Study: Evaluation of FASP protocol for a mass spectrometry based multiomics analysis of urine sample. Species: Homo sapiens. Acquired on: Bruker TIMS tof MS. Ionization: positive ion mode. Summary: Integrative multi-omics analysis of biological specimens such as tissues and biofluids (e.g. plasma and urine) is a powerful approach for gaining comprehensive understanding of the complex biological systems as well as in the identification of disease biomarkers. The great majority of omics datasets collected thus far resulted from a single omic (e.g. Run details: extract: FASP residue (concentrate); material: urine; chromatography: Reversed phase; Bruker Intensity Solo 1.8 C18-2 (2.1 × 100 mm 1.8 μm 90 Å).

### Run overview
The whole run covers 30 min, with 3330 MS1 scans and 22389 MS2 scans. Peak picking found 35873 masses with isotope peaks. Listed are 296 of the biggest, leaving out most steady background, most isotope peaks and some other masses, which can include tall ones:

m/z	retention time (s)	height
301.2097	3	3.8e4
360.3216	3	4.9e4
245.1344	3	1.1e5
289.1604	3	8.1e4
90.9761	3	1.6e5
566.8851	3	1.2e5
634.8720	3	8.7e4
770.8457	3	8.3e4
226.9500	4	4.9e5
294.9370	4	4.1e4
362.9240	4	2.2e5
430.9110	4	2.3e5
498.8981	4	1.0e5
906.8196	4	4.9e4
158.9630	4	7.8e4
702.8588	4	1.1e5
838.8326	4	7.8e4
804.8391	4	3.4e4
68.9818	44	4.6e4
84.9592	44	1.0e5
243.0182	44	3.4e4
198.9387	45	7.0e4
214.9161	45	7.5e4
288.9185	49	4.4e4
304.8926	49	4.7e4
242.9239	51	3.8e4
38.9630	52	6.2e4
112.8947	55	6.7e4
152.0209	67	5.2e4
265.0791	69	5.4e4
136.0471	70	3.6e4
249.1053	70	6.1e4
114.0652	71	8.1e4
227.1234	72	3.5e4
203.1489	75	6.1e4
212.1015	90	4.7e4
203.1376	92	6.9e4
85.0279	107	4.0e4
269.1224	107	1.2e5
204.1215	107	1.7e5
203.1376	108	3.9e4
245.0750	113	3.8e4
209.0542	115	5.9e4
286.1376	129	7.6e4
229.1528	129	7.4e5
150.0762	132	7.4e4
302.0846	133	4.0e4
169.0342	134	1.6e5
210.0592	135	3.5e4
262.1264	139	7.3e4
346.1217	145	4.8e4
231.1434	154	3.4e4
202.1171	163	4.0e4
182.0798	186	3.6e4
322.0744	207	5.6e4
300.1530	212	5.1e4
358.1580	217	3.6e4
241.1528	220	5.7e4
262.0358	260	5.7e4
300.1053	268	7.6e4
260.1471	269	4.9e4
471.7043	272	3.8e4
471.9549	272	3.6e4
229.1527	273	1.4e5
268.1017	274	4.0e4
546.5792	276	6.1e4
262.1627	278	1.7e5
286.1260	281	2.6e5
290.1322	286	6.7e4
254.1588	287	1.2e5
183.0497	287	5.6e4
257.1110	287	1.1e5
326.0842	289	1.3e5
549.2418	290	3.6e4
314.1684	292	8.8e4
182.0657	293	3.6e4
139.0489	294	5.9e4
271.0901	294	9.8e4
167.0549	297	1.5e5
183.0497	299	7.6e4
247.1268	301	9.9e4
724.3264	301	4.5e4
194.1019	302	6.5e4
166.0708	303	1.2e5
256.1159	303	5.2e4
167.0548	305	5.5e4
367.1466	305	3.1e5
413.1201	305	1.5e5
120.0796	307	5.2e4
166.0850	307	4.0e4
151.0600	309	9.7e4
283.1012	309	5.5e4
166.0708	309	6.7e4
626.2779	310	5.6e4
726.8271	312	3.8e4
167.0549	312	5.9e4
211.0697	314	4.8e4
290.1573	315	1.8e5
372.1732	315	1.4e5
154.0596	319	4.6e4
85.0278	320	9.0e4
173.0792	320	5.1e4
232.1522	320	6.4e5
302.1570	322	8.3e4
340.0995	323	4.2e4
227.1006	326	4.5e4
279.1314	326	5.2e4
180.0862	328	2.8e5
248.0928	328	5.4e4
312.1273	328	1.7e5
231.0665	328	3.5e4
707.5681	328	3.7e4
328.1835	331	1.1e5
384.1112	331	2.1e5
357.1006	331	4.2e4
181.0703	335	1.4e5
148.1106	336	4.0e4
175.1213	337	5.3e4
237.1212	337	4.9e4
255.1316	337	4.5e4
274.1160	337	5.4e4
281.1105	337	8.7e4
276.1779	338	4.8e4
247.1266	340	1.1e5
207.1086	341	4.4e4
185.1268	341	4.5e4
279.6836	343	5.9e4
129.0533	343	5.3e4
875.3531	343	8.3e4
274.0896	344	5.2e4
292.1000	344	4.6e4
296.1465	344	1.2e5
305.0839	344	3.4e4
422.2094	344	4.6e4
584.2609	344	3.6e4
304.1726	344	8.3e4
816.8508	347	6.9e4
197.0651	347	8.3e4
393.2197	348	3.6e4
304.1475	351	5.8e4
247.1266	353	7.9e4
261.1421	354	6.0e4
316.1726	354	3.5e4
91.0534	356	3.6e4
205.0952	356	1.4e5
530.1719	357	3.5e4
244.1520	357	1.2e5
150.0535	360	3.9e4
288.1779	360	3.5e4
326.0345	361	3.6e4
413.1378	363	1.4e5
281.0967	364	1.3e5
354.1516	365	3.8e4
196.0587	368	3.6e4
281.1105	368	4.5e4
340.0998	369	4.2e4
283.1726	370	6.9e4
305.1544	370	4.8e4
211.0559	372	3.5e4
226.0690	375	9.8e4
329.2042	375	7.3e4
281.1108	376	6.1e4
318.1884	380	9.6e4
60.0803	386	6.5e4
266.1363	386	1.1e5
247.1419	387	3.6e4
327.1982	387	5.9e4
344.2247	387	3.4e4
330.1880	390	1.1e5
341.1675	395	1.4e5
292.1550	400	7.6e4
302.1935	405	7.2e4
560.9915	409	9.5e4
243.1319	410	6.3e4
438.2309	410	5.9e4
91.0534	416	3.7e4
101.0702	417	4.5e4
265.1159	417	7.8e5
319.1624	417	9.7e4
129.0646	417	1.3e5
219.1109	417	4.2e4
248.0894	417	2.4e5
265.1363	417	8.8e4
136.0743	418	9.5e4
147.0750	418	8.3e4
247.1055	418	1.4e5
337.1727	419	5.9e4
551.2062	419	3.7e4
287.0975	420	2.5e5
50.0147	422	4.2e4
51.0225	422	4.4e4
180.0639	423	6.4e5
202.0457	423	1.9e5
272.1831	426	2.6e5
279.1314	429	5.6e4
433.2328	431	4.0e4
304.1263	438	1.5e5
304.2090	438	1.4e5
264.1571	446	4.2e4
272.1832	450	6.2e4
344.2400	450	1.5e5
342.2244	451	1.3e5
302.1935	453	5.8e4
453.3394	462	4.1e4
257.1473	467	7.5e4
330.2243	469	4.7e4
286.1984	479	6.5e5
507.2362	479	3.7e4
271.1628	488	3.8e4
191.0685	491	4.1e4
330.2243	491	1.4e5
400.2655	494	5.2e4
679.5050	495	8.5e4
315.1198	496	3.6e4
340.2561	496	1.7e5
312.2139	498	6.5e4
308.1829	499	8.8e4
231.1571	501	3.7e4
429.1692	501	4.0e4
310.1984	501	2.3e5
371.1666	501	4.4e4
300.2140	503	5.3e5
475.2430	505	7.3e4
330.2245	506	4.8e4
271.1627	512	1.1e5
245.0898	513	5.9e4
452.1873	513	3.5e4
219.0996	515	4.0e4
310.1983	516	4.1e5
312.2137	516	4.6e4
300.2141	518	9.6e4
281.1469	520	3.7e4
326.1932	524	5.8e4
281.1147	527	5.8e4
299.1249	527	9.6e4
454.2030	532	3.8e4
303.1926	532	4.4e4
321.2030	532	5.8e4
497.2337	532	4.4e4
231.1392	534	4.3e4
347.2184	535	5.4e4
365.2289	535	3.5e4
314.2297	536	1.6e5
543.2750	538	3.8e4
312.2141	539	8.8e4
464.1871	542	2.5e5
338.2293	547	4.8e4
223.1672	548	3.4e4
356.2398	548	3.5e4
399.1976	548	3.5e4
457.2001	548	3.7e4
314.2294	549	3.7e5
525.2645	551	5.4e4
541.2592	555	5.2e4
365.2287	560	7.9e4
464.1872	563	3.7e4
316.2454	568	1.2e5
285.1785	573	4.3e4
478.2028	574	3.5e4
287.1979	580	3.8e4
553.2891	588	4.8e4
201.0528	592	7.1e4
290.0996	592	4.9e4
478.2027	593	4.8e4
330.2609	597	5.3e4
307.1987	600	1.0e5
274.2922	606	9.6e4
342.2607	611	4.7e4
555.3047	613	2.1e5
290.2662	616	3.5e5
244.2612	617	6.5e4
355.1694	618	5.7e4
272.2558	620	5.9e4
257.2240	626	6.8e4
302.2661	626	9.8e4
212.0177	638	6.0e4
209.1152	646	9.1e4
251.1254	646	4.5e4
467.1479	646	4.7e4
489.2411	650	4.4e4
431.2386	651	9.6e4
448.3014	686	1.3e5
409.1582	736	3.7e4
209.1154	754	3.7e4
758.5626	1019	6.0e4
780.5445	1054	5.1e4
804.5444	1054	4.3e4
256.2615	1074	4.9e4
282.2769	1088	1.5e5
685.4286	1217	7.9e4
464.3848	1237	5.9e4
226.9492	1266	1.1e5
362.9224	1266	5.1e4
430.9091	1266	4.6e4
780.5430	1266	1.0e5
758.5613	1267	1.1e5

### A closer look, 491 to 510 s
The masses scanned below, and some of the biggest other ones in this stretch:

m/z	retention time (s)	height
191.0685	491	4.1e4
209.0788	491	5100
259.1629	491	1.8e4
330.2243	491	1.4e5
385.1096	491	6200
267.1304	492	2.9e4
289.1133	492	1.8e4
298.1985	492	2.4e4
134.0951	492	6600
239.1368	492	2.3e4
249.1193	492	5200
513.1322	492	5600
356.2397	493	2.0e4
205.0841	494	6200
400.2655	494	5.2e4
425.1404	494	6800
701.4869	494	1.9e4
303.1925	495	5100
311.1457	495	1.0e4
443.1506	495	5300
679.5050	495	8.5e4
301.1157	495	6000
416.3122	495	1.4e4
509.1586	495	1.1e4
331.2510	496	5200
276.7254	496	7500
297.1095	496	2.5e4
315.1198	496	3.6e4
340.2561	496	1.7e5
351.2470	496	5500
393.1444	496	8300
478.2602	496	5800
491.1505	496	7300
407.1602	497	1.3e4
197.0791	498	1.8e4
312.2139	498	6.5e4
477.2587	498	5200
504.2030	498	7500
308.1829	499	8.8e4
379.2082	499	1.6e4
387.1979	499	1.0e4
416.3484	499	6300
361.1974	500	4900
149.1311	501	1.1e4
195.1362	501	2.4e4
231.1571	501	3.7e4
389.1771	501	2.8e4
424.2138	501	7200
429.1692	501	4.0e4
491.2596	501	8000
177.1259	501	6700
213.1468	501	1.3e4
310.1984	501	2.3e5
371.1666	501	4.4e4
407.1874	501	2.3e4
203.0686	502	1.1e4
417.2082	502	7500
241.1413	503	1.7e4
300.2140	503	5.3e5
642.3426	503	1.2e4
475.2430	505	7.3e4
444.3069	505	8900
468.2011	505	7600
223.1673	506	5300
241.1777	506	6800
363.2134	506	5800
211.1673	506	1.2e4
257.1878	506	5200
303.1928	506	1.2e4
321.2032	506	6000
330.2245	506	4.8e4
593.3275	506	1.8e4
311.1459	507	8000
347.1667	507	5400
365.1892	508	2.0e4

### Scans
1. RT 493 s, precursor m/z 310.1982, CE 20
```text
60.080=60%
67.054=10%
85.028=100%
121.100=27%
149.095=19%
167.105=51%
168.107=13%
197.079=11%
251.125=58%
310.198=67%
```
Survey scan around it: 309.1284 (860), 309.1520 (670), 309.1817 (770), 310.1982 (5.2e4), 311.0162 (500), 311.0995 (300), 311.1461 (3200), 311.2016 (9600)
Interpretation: C17H28NO4+; most likely C17H27NO4 as [M+H]+. No structure assigned.
Annotated peaks:
60.080 C3H10N+
67.054 C5H7+
85.028 C4H5O2+
121.100 C9H13+
149.095 C10H13O+
167.105 C10H15O2+
197.079 C10H13O4+
251.125 C14H19O4+ (C3H9N lost)
310.198 C17H28NO4+ precursor

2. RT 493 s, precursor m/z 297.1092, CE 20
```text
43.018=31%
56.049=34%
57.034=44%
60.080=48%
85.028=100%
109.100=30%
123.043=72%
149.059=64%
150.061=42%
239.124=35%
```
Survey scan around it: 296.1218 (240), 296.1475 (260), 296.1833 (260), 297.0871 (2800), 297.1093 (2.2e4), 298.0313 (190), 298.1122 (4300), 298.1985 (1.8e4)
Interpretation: Tentative composition C18H17O4+.
Annotated peaks:
43.018 C2H3O+
57.034 C3H5O+
85.028 C4H5O2+
123.043 C7H7O2+
149.059 C9H9O2+

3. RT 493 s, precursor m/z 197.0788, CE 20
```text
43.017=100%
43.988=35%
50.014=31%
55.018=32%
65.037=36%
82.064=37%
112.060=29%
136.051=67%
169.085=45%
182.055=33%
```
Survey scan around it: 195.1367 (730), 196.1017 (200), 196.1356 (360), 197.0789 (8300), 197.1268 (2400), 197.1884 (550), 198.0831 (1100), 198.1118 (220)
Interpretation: Composition C10H13O4+; not identified further.
Annotated peaks:
43.017 C2H3O+
50.014 C4H2+•
55.018 C3H3O+
65.037 C5H5+
136.051 C8H8O2+•
169.085 C9H13O3+ (CO lost)
182.055 C9H10O4+•
Ranked candidates for C10H12O4 [M+H]+:
Cantharidin, CC12C(=O)OC(=O)C1(C)C1CCC2O1: 0.20
Simple Pyrone 3, COc1cc(=O)oc(C2(C)CO2)c1C: 0.04
COc1cc(O)c(C)c(=O)cc1OC: 0.04
3,4-dimethoxyphenylacetic acid, COc1ccc(CC(=O)O)cc1OC: 0.03
other: 0.69

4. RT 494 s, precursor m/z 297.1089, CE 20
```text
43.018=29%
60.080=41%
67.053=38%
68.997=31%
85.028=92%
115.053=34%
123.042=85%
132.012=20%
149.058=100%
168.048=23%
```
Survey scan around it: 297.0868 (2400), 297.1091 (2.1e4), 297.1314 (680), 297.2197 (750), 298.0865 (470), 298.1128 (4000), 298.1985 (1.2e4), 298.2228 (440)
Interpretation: Tentative composition C18H17O4+.
Annotated peaks:
43.018 C2H3O+
67.053 C5H7+
68.997 C3HO2+
85.028 C4H5O2+
115.053 C9H7+
123.042 C7H7O2+
149.058 C9H9O2+

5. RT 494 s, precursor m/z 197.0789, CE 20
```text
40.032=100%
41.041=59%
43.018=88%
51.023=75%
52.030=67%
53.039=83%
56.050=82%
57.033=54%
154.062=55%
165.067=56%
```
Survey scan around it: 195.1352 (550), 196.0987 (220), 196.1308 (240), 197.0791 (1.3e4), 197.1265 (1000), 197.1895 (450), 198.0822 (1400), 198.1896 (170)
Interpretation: Mass differences fit C6H10O4 to 51.023. Low-mass fragments fit 57.033 C3H5O+, 53.039 C4H5+, 43.018 C2H3O+.

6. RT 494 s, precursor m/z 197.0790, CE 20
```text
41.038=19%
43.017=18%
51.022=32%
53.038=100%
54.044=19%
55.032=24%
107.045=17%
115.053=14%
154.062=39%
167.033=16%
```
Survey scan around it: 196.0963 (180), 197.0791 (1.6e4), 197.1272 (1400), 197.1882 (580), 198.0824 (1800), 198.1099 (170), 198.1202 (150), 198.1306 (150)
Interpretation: Mass differences fit C6H10O4 to 51.022. Low-mass fragments fit 53.038 C4H5+, 43.017 C2H3O+, 41.038 C3H5+.

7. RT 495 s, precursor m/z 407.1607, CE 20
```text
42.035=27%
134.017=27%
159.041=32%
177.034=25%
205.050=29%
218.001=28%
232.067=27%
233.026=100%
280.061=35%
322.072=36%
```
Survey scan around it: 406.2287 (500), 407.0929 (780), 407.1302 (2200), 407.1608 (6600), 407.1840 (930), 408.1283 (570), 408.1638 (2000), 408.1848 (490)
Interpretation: Unassigned.

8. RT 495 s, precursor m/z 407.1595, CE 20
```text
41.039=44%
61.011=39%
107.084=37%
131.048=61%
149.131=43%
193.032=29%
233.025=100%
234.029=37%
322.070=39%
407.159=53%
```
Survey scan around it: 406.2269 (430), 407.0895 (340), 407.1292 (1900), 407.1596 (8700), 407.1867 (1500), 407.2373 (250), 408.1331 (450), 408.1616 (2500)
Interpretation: Low-mass fragments fit 149.131 C11H17+, 107.084 C8H11+, 41.039 C3H5+.

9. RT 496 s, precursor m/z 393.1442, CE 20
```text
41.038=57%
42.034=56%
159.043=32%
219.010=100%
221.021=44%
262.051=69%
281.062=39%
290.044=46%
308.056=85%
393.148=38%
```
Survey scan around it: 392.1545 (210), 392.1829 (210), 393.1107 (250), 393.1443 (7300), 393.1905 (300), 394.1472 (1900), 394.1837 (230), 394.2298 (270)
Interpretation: Low-mass fragments fit 42.034 C2H4N+, 41.038 C3H5+.

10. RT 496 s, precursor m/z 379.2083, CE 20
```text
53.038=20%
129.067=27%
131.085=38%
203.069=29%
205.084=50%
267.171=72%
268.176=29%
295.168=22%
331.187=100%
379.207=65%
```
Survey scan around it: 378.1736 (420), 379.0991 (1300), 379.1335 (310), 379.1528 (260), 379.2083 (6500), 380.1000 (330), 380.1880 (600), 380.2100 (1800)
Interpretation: Tentative composition C21H31O6+.

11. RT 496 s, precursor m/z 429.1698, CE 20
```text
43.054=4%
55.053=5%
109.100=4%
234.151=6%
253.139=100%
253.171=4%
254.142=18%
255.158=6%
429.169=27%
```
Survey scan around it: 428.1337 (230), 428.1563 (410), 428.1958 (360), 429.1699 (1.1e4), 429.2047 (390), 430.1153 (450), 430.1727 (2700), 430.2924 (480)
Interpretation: Composition C18H30NaO10+; not identified further. This scan alone may not settle the call.
Annotated peaks:
43.054 C3H7+
55.053 C4H7+
109.100 C8H13+
253.139 C12H22NaO4+
255.158 C14H23O4+
429.169 C18H30NaO10+ precursor

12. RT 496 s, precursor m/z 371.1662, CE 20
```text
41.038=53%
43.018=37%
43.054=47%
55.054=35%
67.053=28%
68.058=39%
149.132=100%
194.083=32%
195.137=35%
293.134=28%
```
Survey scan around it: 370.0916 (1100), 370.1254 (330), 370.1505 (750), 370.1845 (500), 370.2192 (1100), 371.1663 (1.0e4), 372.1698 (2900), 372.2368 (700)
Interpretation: Tentative composition C18H27O8+.
Annotated peaks:
41.038 C3H5+
43.018 C2H3O+
43.054 C3H7+
55.054 C4H7+
67.053 C5H7+
149.132 C11H17+
195.137 C12H19O2+

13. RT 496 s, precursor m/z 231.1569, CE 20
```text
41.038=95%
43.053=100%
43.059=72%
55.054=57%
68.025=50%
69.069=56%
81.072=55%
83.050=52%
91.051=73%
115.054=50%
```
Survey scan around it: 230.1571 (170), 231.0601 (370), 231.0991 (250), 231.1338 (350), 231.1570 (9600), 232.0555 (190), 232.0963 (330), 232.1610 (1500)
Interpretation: Tentative composition C12H23O4+.

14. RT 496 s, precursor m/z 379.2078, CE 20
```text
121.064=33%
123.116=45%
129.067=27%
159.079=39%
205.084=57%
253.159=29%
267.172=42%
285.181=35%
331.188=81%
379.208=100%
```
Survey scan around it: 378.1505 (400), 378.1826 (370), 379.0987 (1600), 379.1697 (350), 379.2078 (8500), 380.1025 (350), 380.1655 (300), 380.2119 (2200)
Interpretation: Tentative composition C21H31O6+.

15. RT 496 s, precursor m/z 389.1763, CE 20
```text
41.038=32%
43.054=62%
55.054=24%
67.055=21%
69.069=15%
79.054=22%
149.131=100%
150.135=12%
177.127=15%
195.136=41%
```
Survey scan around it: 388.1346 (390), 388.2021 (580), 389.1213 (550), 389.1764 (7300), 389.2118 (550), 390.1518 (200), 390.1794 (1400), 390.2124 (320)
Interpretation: Tentative composition C18H29O9+. This ion alone may not settle the call.
Annotated peaks:
41.038 C3H5+
43.054 C3H7+
55.054 C4H7+
69.069 C5H9+
79.054 C6H7+
149.131 C11H17+
177.127 C12H17O+
195.136 C12H19O2+

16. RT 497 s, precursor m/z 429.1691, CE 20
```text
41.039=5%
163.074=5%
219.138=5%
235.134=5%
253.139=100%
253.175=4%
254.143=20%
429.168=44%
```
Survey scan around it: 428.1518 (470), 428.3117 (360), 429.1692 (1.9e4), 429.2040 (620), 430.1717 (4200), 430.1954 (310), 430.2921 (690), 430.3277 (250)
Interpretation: Composition C18H30NaO10+; not identified further. This scan alone may not settle the call.
Annotated peaks:
41.039 C3H5+
163.074 C10H11O2+
253.139 C12H22NaO4+
253.175 C13H26NaO3+
429.168 C18H30NaO10+ precursor

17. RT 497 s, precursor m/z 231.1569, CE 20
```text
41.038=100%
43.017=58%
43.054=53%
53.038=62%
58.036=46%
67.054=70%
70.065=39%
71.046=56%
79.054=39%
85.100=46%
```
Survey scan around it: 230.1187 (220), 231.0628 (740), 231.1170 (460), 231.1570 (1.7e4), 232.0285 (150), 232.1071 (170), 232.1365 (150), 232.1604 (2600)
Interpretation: Mass differences fit C6H10O4 to 85.100. Low-mass fragments fit 85.100 C6H13+, 70.065 C4H8N+, 53.038 C4H5+, 43.054 C3H7+, 43.017 C2H3O+, 41.038 C3H5+. Commonly read as 70.065 (proline immonium), though other structures fit.

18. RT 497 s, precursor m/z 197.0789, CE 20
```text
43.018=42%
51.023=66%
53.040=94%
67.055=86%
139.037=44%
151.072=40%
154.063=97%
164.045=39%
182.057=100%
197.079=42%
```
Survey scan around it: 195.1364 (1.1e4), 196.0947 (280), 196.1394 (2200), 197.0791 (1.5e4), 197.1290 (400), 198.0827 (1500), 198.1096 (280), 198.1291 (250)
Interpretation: Tentative composition C10H13O4+.

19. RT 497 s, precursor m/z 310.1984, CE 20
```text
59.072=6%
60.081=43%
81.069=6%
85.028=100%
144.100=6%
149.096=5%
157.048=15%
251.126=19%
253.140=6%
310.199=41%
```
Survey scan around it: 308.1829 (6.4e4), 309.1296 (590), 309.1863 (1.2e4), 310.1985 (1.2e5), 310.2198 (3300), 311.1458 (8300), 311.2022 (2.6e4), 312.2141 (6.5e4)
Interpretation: Fragments are those of a acylcarnitine. Mass fits CAR 10:3, C17H27NO4, as [M+H]+.
Annotated peaks:
60.081 C3H10N+
81.069 C6H9+
85.028 C4H5O2+
144.100 C7H14NO2+
149.096 C10H13O+
157.048 C7H9O4+
251.126 C14H19O4+ (C3H9N lost)
310.199 C17H28NO4+ precursor

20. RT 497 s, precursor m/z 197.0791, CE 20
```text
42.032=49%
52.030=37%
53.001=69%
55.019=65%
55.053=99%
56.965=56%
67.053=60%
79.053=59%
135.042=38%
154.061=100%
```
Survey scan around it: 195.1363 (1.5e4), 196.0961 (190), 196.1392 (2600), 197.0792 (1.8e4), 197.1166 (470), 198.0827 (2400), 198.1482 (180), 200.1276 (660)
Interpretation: Composition C10H13O4+; not identified further.
Annotated peaks:
53.001 C3HO+
55.053 C4H7+
67.053 C5H7+
79.053 C6H7+
135.042 C8H7O2+ (C2H6O2 lost)
154.061 C8H10O3+•

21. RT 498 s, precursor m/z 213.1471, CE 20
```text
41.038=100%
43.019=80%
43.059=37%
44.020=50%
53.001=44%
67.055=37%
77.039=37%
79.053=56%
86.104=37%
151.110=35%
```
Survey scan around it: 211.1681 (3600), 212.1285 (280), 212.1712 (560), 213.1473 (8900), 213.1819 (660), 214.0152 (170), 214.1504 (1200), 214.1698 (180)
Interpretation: Composition C12H21O3+; not identified further. This ion alone may not settle the call.
Annotated peaks:
41.038 C3H5+
43.019 C2H3O+
53.001 C3HO+
67.055 C5H7+
79.053 C6H7+
151.110 C10H15O+ (C2H6O2 lost)

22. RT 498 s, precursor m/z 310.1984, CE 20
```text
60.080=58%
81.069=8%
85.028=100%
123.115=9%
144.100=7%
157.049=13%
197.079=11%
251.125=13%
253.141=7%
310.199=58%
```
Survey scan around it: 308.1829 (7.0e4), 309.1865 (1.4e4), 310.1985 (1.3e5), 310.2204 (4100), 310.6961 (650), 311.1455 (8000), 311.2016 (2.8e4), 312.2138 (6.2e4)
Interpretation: CAR 10:3, C17H27NO4, [M+H]+; acylcarnitine by its class-specific fragments.
Annotated peaks:
60.080 C3H10N+
81.069 C6H9+
85.028 C4H5O2+
123.115 C9H15+
144.100 C7H14NO2+
157.049 C7H9O4+
197.079 C10H13O4+
251.125 C14H19O4+ (C3H9N lost)
253.141 C14H21O4+ (C3H7N lost)
310.199 C17H28NO4+ precursor

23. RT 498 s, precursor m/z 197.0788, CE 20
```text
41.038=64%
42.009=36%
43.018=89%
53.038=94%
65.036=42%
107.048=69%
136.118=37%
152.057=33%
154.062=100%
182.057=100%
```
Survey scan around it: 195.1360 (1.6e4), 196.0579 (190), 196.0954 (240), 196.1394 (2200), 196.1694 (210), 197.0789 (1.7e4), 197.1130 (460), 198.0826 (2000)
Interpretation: Composition C10H13O4+; not identified further.
Annotated peaks:
41.038 C3H5+
43.018 C2H3O+
53.038 C4H5+
107.048 C7H7O+ (C3H6O3 lost)
154.062 C8H10O3+•
182.057 C9H10O4+•
Ranked candidates for C10H12O4 [M+H]+:
Cantharidin, CC12C(=O)OC(=O)C1(C)C1CCC2O1: 0.24
2,6-dimethoxy-3,5-dimethylcyclohexa-2,5-diene-1,4-dione, COC1=C(C)C(=O)C(C)=C(OC)C1=O: 0.05
p-Benzoquinone, 2,5-dimethoxy-3,6-dimethyl-, COC1=C(C)C(=O)C(OC)=C(C)C1=O: 0.04
other: 0.67

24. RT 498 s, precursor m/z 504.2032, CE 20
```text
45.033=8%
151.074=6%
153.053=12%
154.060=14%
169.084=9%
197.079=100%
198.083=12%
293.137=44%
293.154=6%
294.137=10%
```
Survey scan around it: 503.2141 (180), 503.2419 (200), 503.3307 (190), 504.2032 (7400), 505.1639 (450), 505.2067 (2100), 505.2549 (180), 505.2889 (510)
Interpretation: C22H34NO12+; most likely C22H30O12 as [M+NH4]+. No structure assigned.
Annotated peaks:
45.033 C2H5O+
151.074 C9H11O2+
153.053 C8H9O3+
154.060 C8H10O3+•
169.084 C9H13O3+
197.079 C10H13O4+
293.137 C16H21O5+

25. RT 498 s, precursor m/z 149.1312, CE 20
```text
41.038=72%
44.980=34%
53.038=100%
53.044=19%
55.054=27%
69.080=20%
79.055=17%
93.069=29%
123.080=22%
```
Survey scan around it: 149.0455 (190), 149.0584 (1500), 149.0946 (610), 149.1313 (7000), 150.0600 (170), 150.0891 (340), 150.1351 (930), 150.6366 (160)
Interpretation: Comes out with scan 12, which has this ion among its fragments, so it may be a piece broken off in the ion source. From this scan alone: Composition C11H17+; not identified further.
Annotated peaks:
41.038 C3H5+
53.038 C4H5+ (C7H12 lost)
55.054 C4H7+ (C7H10 lost)
93.069 C7H9+ (C4H8 lost)

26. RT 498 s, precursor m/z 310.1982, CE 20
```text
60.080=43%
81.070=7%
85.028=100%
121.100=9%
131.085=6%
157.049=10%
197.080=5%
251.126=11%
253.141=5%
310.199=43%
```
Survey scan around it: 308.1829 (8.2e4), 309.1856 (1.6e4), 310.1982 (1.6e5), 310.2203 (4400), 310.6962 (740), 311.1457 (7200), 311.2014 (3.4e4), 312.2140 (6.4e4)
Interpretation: Fragments are those of a acylcarnitine. Mass fits CAR 10:3, C17H27NO4, as [M+H]+.
Annotated peaks:
60.080 C3H10N+
81.070 C6H9+
85.028 C4H5O2+
121.100 C9H13+
131.085 C10H11+
157.049 C7H9O4+
197.080 C10H13O4+
251.126 C14H19O4+ (C3H9N lost)
253.141 C14H21O4+ (C3H7N lost)
310.199 C17H28NO4+ precursor

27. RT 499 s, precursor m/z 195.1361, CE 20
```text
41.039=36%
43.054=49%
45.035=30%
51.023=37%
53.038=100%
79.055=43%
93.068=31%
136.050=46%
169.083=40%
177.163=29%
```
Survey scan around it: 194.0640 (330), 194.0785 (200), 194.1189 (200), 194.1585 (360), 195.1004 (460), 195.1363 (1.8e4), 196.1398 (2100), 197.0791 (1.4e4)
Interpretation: Comes out with scan 12, whose fragments include this mass, so it may be a piece formed before the scan. Without that clue: Composition C12H19O2+; not identified further.
Annotated peaks:
41.039 C3H5+
43.054 C3H7+
51.023 C4H3+
53.038 C4H5+
79.055 C6H7+

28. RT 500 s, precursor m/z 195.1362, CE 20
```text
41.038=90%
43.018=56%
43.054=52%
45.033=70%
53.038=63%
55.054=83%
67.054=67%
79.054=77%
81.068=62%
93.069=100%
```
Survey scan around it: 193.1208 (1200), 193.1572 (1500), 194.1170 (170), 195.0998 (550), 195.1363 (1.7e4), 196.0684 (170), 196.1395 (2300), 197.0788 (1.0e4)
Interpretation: Comes out with scan 12, which has this ion among its fragments, so it may be a piece formed before the scan. Without that clue: Composition C12H19O2+; not identified further.
Annotated peaks:
41.038 C3H5+
43.018 C2H3O+
43.054 C3H7+
45.033 C2H5O+
53.038 C4H5+
55.054 C4H7+
67.054 C5H7+
79.054 C6H7+
93.069 C7H9+
Ranked candidates for C12H22O4 [M+H-2H2O]+:
Dodecanedioic acid, O=C(O)CCCCCCCCCCC(=O)O: 0.24
other: 0.76

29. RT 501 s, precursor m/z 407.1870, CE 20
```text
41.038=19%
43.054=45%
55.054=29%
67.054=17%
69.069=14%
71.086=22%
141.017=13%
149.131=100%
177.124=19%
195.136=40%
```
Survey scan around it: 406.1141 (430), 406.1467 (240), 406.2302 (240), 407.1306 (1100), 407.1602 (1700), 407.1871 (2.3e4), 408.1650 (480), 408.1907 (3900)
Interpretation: Appears at about the same time as scan 11, and the two masses fit one molecule, C18H30O10, as [M+Na]+ there and [M+H]+ here. So this ion is probably C18H31O10+.
Annotated peaks:
41.038 C3H5+
43.054 C3H7+
55.054 C4H7+
67.054 C5H7+
69.069 C5H9+
71.086 C5H11+
141.017 C6H5O4+
149.131 C11H17+
195.136 C12H19O2+

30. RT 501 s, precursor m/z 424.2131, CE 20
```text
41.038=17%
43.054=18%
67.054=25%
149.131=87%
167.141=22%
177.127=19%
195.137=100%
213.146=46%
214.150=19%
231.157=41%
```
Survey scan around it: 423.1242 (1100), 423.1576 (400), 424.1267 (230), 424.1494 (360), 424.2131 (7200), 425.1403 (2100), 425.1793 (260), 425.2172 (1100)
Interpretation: Elutes with scan 29, and together they fit one molecule, C18H30O10, as [M+H]+ there and [M+NH4]+ here. So this ion is probably C18H34NO10+.
Annotated peaks:
41.038 C3H5+
43.054 C3H7+
67.054 C5H7+
149.131 C11H17+
167.141 C11H19O+
177.127 C12H17O+
195.137 C12H19O2+
213.146 C12H21O3+
231.157 C12H23O4+

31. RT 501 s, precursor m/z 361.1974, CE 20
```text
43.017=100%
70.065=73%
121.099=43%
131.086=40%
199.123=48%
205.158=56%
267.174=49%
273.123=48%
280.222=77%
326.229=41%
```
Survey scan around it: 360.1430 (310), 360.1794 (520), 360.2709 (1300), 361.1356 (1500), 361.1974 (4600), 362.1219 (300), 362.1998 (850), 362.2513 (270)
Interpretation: Low-mass fragments fit 43.017 C2H3O+.

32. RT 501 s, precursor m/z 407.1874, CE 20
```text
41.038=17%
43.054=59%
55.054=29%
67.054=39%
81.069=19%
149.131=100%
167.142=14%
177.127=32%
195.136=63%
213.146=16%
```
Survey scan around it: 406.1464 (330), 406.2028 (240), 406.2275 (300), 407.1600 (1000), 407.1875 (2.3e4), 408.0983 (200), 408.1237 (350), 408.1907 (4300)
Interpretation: Appears at about the same time as scan 11, and the two masses fit one molecule, C18H30O10, as [M+Na]+ there and [M+H]+ here. That would make the ion C18H31O10+.
Annotated peaks:
41.038 C3H5+
43.054 C3H7+
55.054 C4H7+
67.054 C5H7+
81.069 C6H9+
149.131 C11H17+
167.142 C11H19O+
177.127 C12H17O+
195.136 C12H19O2+
213.146 C12H21O3+

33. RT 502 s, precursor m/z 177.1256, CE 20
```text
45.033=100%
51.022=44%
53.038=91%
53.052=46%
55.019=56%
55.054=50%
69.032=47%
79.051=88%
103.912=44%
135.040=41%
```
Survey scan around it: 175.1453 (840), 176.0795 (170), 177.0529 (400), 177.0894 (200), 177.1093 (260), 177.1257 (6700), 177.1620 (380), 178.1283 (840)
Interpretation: Appears at about the same time as scan 32, which has this ion among its fragments, so it may be a piece broken off in the ion source. Going by this scan only: Tentative composition C12H17O+.
Annotated peaks:
45.033 C2H5O+
51.022 C4H3+
53.038 C4H5+
55.054 C4H7+
69.032 C4H5O+
Ranked candidates for C12H16O [M+H]+:
3,7-dimethyldeca-2,4,6,8-tetraenal, CC=CC(C)=CC=CC(C)=CC=O: 0.11
other: 0.89

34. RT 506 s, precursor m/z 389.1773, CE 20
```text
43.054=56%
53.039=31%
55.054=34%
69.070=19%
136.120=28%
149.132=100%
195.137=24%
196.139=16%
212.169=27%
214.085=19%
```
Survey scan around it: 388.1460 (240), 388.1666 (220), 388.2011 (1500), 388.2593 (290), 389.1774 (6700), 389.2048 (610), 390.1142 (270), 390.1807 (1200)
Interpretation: Appears at about the same time as scan 29, and together they fit one molecule, C18H30O10, as [M+H]+ there and [M+H-H2O]+ here. That would make the ion C18H29O9+.

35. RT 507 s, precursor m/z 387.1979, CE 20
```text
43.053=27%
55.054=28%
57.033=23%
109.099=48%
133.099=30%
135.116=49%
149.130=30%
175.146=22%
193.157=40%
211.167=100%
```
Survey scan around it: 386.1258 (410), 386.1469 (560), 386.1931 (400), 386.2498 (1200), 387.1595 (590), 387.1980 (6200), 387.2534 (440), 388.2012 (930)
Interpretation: C19H31O8+; most likely C19H30O8 as [M+H]+. No structure assigned.
Annotated peaks:
43.053 C3H7+
55.054 C4H7+
57.033 C3H5O+
109.099 C8H13+
133.099 C10H13+
135.116 C10H15+
193.157 C13H21O+
211.167 C13H23O2+

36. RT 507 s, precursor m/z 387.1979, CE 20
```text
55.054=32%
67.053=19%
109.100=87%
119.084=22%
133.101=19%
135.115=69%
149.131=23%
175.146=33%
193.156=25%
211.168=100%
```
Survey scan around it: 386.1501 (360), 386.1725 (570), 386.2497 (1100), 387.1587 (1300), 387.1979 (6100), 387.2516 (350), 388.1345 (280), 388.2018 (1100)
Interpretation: C19H31O8+; most likely C19H30O8 as [M+H]+. No structure assigned.
Annotated peaks:
55.054 C4H7+
67.053 C5H7+
109.100 C8H13+
119.084 C9H11+
135.115 C10H15+
149.131 C11H17+
175.146 C13H19+
193.156 C13H21O+
211.168 C13H23O2+

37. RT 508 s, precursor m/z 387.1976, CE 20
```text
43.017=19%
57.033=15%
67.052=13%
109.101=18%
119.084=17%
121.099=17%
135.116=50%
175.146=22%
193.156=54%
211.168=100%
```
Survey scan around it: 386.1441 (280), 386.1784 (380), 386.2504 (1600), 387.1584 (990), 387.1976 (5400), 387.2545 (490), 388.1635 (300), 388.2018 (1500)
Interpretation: Composition C19H31O8+; not identified further.
Annotated peaks:
43.017 C2H3O+
57.033 C3H5O+
109.101 C8H13+
119.084 C9H11+
135.116 C10H15+
175.146 C13H19+
211.168 C13H23O2+

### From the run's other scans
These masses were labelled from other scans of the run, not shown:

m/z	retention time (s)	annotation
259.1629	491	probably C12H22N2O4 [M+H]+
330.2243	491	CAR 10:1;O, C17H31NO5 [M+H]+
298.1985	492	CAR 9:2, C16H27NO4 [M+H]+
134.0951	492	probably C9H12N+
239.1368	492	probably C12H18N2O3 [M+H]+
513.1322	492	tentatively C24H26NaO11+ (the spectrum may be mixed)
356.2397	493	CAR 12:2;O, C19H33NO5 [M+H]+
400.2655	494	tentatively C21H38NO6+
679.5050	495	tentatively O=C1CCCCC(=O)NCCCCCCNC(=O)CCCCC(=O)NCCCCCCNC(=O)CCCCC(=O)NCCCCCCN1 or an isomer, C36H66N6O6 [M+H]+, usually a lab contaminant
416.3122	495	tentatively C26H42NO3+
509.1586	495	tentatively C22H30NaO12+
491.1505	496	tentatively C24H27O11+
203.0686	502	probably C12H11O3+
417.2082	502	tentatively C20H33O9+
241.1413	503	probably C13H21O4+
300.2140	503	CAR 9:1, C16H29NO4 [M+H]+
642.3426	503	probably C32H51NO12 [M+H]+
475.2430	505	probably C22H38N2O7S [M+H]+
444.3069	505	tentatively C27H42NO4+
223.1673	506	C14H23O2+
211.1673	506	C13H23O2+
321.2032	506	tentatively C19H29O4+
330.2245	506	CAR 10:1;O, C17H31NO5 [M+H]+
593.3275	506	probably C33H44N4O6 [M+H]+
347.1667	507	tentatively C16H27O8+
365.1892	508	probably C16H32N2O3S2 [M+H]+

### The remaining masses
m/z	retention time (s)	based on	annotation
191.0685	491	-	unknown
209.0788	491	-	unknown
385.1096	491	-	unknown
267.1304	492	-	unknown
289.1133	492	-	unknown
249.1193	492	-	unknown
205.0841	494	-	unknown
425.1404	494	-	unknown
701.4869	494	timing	probably [M+Na]+ of the molecule that gives 679.5050 (C36H66N6O6), usually a lab contaminant
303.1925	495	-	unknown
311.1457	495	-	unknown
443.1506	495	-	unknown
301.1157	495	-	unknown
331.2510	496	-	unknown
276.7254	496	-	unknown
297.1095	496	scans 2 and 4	tentatively C18H17O4+
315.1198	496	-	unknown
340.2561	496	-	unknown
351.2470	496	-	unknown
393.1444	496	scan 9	unknown
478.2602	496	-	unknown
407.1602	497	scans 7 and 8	unknown
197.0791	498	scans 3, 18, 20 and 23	C10H13O4+
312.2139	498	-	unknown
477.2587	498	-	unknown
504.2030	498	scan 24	probably C22H30O12 [M+NH4]+
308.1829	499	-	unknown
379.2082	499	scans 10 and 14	tentatively C21H31O6+
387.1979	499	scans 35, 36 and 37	probably C19H30O8 [M+H]+
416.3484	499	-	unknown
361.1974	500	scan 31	unknown
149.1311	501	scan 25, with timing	C11H17+, probably an in-source fragment of the molecule that gives 407.1874 (C18H30O10)
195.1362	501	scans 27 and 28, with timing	C12H19O2+, probably an in-source fragment of the molecule that gives 407.1874 (C18H30O10)
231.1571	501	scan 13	tentatively C12H23O4+
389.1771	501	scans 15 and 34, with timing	probably [M+H-H2O]+ of the molecule that gives 407.1874 (C18H30O10)
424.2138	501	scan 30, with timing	probably [M+NH4]+ of the molecule that gives 407.1874 (C18H30O10)
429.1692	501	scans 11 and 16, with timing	probably [M+Na]+ of the molecule that gives 407.1874 (C18H30O10)
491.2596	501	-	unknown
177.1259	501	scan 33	tentatively C12H17O+
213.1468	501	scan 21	probably C12H21O3+
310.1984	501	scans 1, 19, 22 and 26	CAR 10:3, C17H27NO4 [M+H]+
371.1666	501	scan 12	tentatively C18H27O8+
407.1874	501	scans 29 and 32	probably C18H30O10 [M+H]+
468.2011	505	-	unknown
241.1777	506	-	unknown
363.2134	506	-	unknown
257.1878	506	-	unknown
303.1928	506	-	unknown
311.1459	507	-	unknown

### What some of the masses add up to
- At 495 s, 2 masses probably come from one molecule, tentatively O=C1CCCCC(=O)NCCCCCCNC(=O)CCCCC(=O)NCCCCCCNC(=O)CCCCC(=O)NCCCCCCN1 or an isomer (C36H66N6O6), usually a lab contaminant: 679.5050 [M+H]+ and 701.4869 [M+Na]+.
- At 501 s, 6 masses probably come from one molecule, C18H30O10: 407.1874 [M+H]+, 429.1692 [M+Na]+, 424.2138 [M+NH4]+, 389.1771 [M+H-H2O]+, 149.1311 fragment and 195.1362 fragment.